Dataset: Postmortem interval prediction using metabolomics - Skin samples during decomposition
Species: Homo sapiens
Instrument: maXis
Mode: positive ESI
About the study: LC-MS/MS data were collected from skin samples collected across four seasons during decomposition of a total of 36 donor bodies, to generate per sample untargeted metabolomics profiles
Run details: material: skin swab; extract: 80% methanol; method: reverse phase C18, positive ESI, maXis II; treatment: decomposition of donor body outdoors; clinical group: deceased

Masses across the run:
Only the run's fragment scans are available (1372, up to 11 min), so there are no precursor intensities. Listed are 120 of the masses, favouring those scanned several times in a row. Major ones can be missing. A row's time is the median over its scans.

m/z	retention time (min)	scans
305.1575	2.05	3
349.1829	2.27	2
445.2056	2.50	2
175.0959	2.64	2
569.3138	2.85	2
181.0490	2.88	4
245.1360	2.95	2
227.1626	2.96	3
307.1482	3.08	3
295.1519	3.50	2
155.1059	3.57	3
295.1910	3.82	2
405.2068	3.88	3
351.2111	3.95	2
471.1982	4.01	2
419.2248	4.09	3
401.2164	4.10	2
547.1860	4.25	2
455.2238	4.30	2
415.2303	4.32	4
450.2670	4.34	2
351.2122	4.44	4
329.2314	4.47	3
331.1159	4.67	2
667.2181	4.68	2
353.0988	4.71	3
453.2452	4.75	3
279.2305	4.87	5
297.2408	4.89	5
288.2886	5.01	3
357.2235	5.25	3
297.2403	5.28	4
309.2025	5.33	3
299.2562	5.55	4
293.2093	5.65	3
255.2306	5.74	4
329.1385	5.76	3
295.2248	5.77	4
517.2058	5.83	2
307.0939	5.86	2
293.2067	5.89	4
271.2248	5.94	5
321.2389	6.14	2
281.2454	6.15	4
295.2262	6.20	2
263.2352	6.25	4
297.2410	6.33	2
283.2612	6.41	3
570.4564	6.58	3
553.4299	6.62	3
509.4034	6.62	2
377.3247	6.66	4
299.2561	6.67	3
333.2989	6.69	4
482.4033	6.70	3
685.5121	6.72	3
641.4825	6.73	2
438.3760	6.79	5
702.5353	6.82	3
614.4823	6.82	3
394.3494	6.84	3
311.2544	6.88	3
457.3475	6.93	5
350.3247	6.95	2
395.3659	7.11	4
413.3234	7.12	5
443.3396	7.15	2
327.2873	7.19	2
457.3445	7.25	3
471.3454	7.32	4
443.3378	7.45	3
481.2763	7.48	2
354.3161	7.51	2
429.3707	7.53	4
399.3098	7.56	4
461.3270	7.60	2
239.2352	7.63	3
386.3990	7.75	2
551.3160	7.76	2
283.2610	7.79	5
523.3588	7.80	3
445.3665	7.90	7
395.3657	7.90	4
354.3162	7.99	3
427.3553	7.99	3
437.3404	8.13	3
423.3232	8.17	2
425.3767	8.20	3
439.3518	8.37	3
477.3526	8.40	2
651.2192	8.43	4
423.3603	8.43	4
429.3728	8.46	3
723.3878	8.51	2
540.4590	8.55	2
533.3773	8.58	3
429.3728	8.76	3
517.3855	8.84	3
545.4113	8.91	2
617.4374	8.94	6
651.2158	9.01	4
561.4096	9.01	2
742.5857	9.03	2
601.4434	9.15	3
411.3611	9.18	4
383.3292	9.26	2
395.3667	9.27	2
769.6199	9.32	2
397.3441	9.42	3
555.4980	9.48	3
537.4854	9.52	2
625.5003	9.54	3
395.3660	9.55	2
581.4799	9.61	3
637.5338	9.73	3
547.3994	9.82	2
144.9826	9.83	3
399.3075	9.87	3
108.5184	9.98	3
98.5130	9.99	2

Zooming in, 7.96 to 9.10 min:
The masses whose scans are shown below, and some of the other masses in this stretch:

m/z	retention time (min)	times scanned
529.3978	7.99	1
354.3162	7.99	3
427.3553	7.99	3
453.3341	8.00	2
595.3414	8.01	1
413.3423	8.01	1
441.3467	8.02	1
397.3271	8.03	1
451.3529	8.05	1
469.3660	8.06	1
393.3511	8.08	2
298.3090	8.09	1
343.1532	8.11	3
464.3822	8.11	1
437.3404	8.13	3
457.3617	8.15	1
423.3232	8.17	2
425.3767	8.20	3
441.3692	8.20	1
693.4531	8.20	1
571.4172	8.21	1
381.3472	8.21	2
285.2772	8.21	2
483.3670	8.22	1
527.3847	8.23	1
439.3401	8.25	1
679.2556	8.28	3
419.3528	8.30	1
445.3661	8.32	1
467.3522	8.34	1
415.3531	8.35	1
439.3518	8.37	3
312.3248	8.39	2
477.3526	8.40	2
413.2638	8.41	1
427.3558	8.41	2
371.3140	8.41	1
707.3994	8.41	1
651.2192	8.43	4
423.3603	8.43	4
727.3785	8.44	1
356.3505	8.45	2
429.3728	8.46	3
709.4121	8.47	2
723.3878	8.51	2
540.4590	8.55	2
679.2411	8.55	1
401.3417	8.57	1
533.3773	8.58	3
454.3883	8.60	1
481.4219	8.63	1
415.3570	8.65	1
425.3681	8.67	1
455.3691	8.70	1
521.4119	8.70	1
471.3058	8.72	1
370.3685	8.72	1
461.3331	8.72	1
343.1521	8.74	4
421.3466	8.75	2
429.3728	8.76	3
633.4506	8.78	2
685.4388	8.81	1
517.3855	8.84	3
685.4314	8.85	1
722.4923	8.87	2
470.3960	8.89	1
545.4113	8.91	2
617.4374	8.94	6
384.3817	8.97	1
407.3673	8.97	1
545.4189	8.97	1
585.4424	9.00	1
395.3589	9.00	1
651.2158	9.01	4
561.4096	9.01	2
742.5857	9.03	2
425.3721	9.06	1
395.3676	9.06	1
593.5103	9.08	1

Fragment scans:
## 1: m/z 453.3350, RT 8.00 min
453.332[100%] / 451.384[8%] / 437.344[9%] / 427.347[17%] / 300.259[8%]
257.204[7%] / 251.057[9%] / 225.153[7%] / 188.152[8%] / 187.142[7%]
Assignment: Ion formula probably C30H45O3+. This scan alone may not settle the call.

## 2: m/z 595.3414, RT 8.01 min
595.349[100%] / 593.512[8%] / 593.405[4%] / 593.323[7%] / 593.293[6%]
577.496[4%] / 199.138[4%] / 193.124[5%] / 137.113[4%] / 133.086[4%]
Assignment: Ion formula probably C30H52NaO10+. Another ion of the same compound would help confirm this.

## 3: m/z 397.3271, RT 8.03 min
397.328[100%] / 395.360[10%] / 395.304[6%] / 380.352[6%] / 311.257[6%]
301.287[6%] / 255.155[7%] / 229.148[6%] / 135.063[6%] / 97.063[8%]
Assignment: Ion formula probably C24H45O4+. This scan alone may not settle the call.

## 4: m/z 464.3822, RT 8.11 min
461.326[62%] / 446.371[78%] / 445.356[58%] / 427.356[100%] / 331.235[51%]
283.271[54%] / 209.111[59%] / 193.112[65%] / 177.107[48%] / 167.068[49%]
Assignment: Losses from the precursor: H2O to 446.371.

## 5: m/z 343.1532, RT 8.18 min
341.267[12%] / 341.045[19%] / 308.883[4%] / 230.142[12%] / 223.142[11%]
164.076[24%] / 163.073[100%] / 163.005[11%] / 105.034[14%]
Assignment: Ion formula probably C20H23O5+. This scan alone may not settle the call. Much of the strong signal is not assigned to this ion.

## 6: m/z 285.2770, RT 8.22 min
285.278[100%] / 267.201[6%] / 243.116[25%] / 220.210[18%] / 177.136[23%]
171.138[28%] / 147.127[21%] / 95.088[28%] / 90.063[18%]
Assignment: Ion formula probably C18H37O2+. This scan alone may not settle the call.

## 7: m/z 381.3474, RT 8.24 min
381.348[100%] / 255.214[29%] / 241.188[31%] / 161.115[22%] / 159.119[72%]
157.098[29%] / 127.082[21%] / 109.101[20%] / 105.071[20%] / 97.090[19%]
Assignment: Ion formula probably C28H45+. This scan alone may not settle the call. Much of the strong signal is not assigned to this ion.

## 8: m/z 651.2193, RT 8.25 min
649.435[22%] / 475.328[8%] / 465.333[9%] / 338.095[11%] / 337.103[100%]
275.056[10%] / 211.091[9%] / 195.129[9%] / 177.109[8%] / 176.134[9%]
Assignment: Ion formula probably C36H36NaO10+. This scan alone may not settle the call.
Peak assignments:
- m/z 275.056 C14H11O6+

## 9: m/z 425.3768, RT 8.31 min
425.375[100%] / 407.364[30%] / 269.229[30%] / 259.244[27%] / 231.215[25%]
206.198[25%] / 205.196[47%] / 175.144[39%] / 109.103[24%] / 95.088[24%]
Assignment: Composition C30H49O+; not identified further. Much of the strong signal is not assigned to this ion.

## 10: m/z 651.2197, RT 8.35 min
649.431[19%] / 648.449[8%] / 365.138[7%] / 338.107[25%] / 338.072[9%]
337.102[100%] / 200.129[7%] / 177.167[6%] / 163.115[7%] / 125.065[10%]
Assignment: Ion formula probably C36H36NaO10+. This scan alone may not settle the call.

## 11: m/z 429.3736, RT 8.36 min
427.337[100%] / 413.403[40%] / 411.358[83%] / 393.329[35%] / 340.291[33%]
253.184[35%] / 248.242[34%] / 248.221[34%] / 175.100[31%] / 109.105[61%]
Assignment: Ion formula probably C29H49O2+. This scan alone may not settle the call. Much of the strong signal is not assigned to this ion.

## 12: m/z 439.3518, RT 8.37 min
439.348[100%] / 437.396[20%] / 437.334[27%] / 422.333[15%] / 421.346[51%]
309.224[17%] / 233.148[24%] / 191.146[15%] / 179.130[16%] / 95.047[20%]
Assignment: Losses from the precursor: H2O to 421.346.

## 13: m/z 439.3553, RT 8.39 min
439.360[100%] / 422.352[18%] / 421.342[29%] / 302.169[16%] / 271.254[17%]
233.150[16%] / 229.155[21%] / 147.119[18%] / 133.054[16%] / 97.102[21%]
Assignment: Ion formula probably C30H47O2+. Much of the strong signal is not assigned to this ion.

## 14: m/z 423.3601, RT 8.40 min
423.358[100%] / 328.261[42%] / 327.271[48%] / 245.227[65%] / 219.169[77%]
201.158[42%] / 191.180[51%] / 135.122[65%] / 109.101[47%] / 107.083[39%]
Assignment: Ion formula probably C30H47O+. This scan alone may not settle the call. Much of the strong signal is not assigned to this ion.

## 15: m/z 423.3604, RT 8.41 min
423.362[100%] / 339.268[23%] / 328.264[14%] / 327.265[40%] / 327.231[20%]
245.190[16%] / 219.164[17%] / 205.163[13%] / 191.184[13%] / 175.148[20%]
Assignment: Ion formula probably C30H47O+. This scan alone may not settle the call.

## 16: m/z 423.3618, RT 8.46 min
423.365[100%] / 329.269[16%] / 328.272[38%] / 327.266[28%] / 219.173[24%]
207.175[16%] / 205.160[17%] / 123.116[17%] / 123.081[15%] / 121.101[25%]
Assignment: Ion formula probably C30H47O+. This scan alone may not settle the call.

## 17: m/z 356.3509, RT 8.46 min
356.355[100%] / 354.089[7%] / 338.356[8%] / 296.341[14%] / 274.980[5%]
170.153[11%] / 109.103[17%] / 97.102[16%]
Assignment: Ion formula probably C22H46NO2+.
Peak assignments:
- m/z 356.355 precursor
- m/z 170.153 C10H20NO+
- m/z 109.103 C8H13+
- m/z 97.102 C7H13+

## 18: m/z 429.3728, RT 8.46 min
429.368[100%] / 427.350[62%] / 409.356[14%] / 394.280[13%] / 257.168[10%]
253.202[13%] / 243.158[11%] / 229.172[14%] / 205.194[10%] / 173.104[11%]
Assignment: Ion formula probably C29H49O2+.

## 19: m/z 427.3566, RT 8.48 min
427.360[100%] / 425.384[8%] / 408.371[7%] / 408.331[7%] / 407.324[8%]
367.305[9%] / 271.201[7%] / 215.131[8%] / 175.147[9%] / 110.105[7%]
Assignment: Ion formula probably C29H47O2+. This scan alone may not settle the call.

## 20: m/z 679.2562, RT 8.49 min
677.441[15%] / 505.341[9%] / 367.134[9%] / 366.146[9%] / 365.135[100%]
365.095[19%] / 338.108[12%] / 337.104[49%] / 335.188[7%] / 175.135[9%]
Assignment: No annotation.

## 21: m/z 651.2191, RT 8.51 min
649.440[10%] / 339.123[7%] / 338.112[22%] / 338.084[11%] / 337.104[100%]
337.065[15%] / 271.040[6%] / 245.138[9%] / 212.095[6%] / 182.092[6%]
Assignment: Ion formula probably C36H36NaO10+. This scan alone may not settle the call.

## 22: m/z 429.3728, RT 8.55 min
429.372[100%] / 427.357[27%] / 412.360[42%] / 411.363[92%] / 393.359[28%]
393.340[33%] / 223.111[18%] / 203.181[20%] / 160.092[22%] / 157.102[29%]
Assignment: Ion formula probably C29H49O2+. Much of the strong signal is not assigned to this ion.

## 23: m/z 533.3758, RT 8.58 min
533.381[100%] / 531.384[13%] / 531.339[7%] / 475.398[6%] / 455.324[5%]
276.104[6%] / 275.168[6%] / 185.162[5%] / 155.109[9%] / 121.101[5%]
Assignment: Ion formula probably C30H54NaO6+. Another ion of the same compound would help confirm this.

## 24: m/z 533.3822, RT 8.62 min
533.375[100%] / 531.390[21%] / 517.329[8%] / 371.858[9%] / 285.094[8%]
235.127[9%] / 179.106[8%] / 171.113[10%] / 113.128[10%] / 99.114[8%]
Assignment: Ion formula probably C30H54NaO6+. Another ion of the same compound would help confirm this.

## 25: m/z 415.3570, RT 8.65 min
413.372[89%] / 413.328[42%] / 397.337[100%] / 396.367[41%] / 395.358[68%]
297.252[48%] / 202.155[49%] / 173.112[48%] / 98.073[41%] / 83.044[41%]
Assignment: Ion formula probably C28H47O2+. This scan alone may not settle the call. Much of the strong signal is not assigned to this ion.

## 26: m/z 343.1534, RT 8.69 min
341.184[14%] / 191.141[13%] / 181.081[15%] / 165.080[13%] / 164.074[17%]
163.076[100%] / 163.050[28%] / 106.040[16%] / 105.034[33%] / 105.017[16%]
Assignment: [M+H]+ of C20H22O5; best candidate, uncertain: Di(propylene glycol) dibenzoate, CC(COCC(C)OC(=O)c1ccccc1)OC(=O)c1ccccc1. This scan alone may not settle the call.
Candidates for C20H22O5 [M+H]+, with the chance of each:
- Di(propylene glycol) dibenzoate, CC(COCC(C)OC(=O)c1ccccc1)OC(=O)c1ccccc1 67%
- 3-(3-benzoyloxypropoxy)propyl benzoate, O=C(OCCCOCCCOC(=O)c1ccccc1)c1ccccc1 11%
- 2-(2-benzoyloxypropoxy)propyl benzoate, CC(COC(=O)c1ccccc1)OCC(C)OC(=O)c1ccccc1 9%
- none of these 13%
Peak assignments:
- m/z 191.141 C13H19O+
- m/z 163.076 C10H11O2+
- m/z 105.034 C7H5O+
- m/z 105.017 C3H5O4+

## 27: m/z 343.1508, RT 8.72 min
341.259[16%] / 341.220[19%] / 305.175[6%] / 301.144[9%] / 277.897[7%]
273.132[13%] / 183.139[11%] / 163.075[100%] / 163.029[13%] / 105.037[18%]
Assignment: Likely Di(propylene glycol) dibenzoate, CC(COCC(C)OC(=O)c1ccccc1)OC(=O)c1ccccc1 (C20H22O5, [M+H]+).
Candidates for C20H22O5 [M+H]+, with the chance of each:
- Di(propylene glycol) dibenzoate, CC(COCC(C)OC(=O)c1ccccc1)OC(=O)c1ccccc1 76%
- none of these 24%
Peak assignments:
- m/z 301.144 C18H21O4+ (C2H2O lost)
- m/z 163.075 C10H11O2+ from *CC(C)OC(=O)c1ccccc1

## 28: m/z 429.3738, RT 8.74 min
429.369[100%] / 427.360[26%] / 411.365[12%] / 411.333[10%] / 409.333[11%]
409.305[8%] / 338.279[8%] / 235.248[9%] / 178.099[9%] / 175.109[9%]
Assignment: Ion formula probably C29H49O2+. This scan alone may not settle the call.

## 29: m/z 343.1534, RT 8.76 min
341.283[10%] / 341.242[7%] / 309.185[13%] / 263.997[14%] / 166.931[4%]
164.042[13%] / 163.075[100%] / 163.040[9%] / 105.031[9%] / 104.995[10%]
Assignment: [M+H]+ of C20H22O5; best candidate, uncertain: Di(propylene glycol) dibenzoate, CC(COCC(C)OC(=O)c1ccccc1)OC(=O)c1ccccc1. Class: Benzene and substituted derivatives. This scan alone may not settle the call.
Candidates for C20H22O5 [M+H]+, with the chance of each:
- Di(propylene glycol) dibenzoate, CC(COCC(C)OC(=O)c1ccccc1)OC(=O)c1ccccc1 56%
- 2-(2-benzoyloxypropoxy)propyl benzoate, CC(COC(=O)c1ccccc1)OCC(C)OC(=O)c1ccccc1 10%
- 3-(3-benzoyloxypropoxy)propyl benzoate, O=C(OCCCOCCCOC(=O)c1ccccc1)c1ccccc1 9%
- 2-(1-benzoyloxypropan-2-yloxy)propyl benzoate, CC(COC(=O)c1ccccc1)OC(C)COC(=O)c1ccccc1 8%
- none of these 17%
Peak assignments:
- m/z 163.075 C10H11O2+
- m/z 163.040 C9H7O3+

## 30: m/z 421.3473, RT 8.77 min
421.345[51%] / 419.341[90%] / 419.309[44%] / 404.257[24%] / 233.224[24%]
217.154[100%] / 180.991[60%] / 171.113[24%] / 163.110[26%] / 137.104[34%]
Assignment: Ion formula probably C30H45O+. This scan alone may not settle the call. Much of the strong signal is not assigned to this ion.

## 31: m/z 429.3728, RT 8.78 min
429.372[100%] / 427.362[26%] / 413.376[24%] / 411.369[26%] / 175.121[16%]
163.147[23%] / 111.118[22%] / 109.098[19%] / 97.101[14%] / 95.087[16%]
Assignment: Ion formula probably C29H49O2+.

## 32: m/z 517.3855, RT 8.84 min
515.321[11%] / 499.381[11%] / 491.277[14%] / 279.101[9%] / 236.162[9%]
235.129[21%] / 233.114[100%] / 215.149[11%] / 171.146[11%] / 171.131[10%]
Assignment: Ion C30H54NaO5+, likely [M+Na]+ of C30H54O5; structure open. This scan alone may not settle the call.
Peak assignments:
- m/z 499.381 C30H52NaO4+ (H2O lost)
- m/z 235.129 C12H20NaO3+
- m/z 233.114 C12H18NaO3+

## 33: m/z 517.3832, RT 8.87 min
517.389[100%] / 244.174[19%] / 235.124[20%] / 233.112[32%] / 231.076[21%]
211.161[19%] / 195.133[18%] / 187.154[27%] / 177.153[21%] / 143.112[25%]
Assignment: Ion formula probably C30H54NaO5+. This scan alone may not settle the call. Much of the strong signal is not assigned to this ion.

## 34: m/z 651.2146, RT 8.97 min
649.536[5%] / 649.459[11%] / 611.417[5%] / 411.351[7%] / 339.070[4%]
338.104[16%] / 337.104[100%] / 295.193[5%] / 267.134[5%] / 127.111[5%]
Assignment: Composition C36H36NaO10+; not identified further. This scan alone may not settle the call.
Peak assignments:
- m/z 295.193 C17H27O4+
- m/z 267.134 C16H20NaO2+
- m/z 127.111 C8H15O+

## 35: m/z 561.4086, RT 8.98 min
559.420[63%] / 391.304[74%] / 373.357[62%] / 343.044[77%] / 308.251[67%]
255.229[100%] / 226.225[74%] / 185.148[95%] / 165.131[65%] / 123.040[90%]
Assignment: Unknown.

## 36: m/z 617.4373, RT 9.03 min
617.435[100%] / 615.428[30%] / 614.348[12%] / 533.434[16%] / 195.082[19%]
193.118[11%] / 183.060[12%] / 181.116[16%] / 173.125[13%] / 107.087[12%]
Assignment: Small ions: 107.087 C8H11+.

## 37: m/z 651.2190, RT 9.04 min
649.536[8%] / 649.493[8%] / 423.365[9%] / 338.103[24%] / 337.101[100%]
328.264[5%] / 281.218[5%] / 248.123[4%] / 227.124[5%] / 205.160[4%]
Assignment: Composition C36H36NaO10+; not identified further. This scan alone may not settle the call.
Peak assignments:
- m/z 227.124 C10H20NaO4+
- m/z 205.160 C14H21O+

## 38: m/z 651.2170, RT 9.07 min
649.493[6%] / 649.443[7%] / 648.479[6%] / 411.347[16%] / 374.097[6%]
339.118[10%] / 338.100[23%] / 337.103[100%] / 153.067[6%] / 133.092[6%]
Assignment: Composition C36H36NaO10+; not identified further. This scan alone may not settle the call.

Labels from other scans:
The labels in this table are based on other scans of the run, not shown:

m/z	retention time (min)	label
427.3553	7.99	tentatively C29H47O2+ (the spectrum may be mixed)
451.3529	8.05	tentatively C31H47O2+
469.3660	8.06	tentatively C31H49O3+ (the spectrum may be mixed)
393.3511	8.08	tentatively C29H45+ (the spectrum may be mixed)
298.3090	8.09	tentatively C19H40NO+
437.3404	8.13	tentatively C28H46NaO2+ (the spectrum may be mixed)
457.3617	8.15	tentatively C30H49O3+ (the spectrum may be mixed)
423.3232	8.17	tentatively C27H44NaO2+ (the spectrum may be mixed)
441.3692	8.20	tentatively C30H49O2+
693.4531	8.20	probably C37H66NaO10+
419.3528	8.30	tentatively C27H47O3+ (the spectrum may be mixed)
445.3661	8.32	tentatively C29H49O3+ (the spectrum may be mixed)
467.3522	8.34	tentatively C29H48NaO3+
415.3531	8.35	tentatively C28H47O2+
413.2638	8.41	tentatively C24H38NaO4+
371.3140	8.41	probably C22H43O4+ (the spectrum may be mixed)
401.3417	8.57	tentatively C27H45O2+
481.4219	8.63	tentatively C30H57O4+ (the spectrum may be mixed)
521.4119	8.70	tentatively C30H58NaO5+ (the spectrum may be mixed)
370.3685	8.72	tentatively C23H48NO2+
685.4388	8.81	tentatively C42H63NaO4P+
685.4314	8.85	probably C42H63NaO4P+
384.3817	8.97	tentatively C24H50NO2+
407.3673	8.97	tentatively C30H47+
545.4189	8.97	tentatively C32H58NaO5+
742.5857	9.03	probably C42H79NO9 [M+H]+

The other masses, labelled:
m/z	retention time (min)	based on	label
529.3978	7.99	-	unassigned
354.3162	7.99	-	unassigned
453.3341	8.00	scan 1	tentatively C30H45O3+
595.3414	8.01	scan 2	tentatively C30H52NaO10+
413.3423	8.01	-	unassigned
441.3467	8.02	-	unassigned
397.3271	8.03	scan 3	tentatively C24H45O4+
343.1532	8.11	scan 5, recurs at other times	tentatively C20H23O5+ (the spectrum may be mixed) (perhaps background, or a peak's tail)
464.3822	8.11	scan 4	unassigned
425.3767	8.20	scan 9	probably C30H49O+ (the spectrum may be mixed)
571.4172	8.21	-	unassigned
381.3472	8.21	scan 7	tentatively C28H45+ (the spectrum may be mixed)
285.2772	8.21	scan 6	tentatively C18H37O2+
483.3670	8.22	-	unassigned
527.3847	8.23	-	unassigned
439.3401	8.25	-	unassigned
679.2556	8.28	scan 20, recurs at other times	unassigned (perhaps background, or a peak's tail)
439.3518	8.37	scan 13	tentatively C30H47O2+ (the spectrum may be mixed)
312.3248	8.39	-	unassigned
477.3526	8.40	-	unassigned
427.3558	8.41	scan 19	tentatively C29H47O2+
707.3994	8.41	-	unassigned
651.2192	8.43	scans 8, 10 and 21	tentatively C36H36NaO10+
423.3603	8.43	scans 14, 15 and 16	tentatively C30H47O+ (the spectrum may be mixed)
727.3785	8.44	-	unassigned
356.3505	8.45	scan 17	tentatively C22H46NO2+
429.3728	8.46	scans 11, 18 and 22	tentatively C29H49O2+ (the spectrum may be mixed)
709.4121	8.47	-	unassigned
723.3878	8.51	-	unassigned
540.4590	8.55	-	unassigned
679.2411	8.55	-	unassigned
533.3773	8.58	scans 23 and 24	tentatively C30H54NaO6+
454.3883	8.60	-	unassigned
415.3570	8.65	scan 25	tentatively C28H47O2+ (the spectrum may be mixed)
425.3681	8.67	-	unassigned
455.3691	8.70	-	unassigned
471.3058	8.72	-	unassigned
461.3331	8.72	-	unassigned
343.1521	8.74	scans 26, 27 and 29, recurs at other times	likely Di(propylene glycol) dibenzoate, C20H22O5 [M+H]+, usually a lab contaminant (perhaps background, or a peak's tail)
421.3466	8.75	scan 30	tentatively C30H45O+ (the spectrum may be mixed)
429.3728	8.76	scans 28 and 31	tentatively C29H49O2+
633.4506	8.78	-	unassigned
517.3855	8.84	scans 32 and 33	probably C30H54O5 [M+Na]+
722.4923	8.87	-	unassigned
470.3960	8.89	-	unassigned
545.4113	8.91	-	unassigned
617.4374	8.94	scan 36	unassigned
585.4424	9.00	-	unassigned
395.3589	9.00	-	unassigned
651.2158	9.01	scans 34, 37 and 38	probably C36H36NaO10+
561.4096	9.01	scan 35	unassigned
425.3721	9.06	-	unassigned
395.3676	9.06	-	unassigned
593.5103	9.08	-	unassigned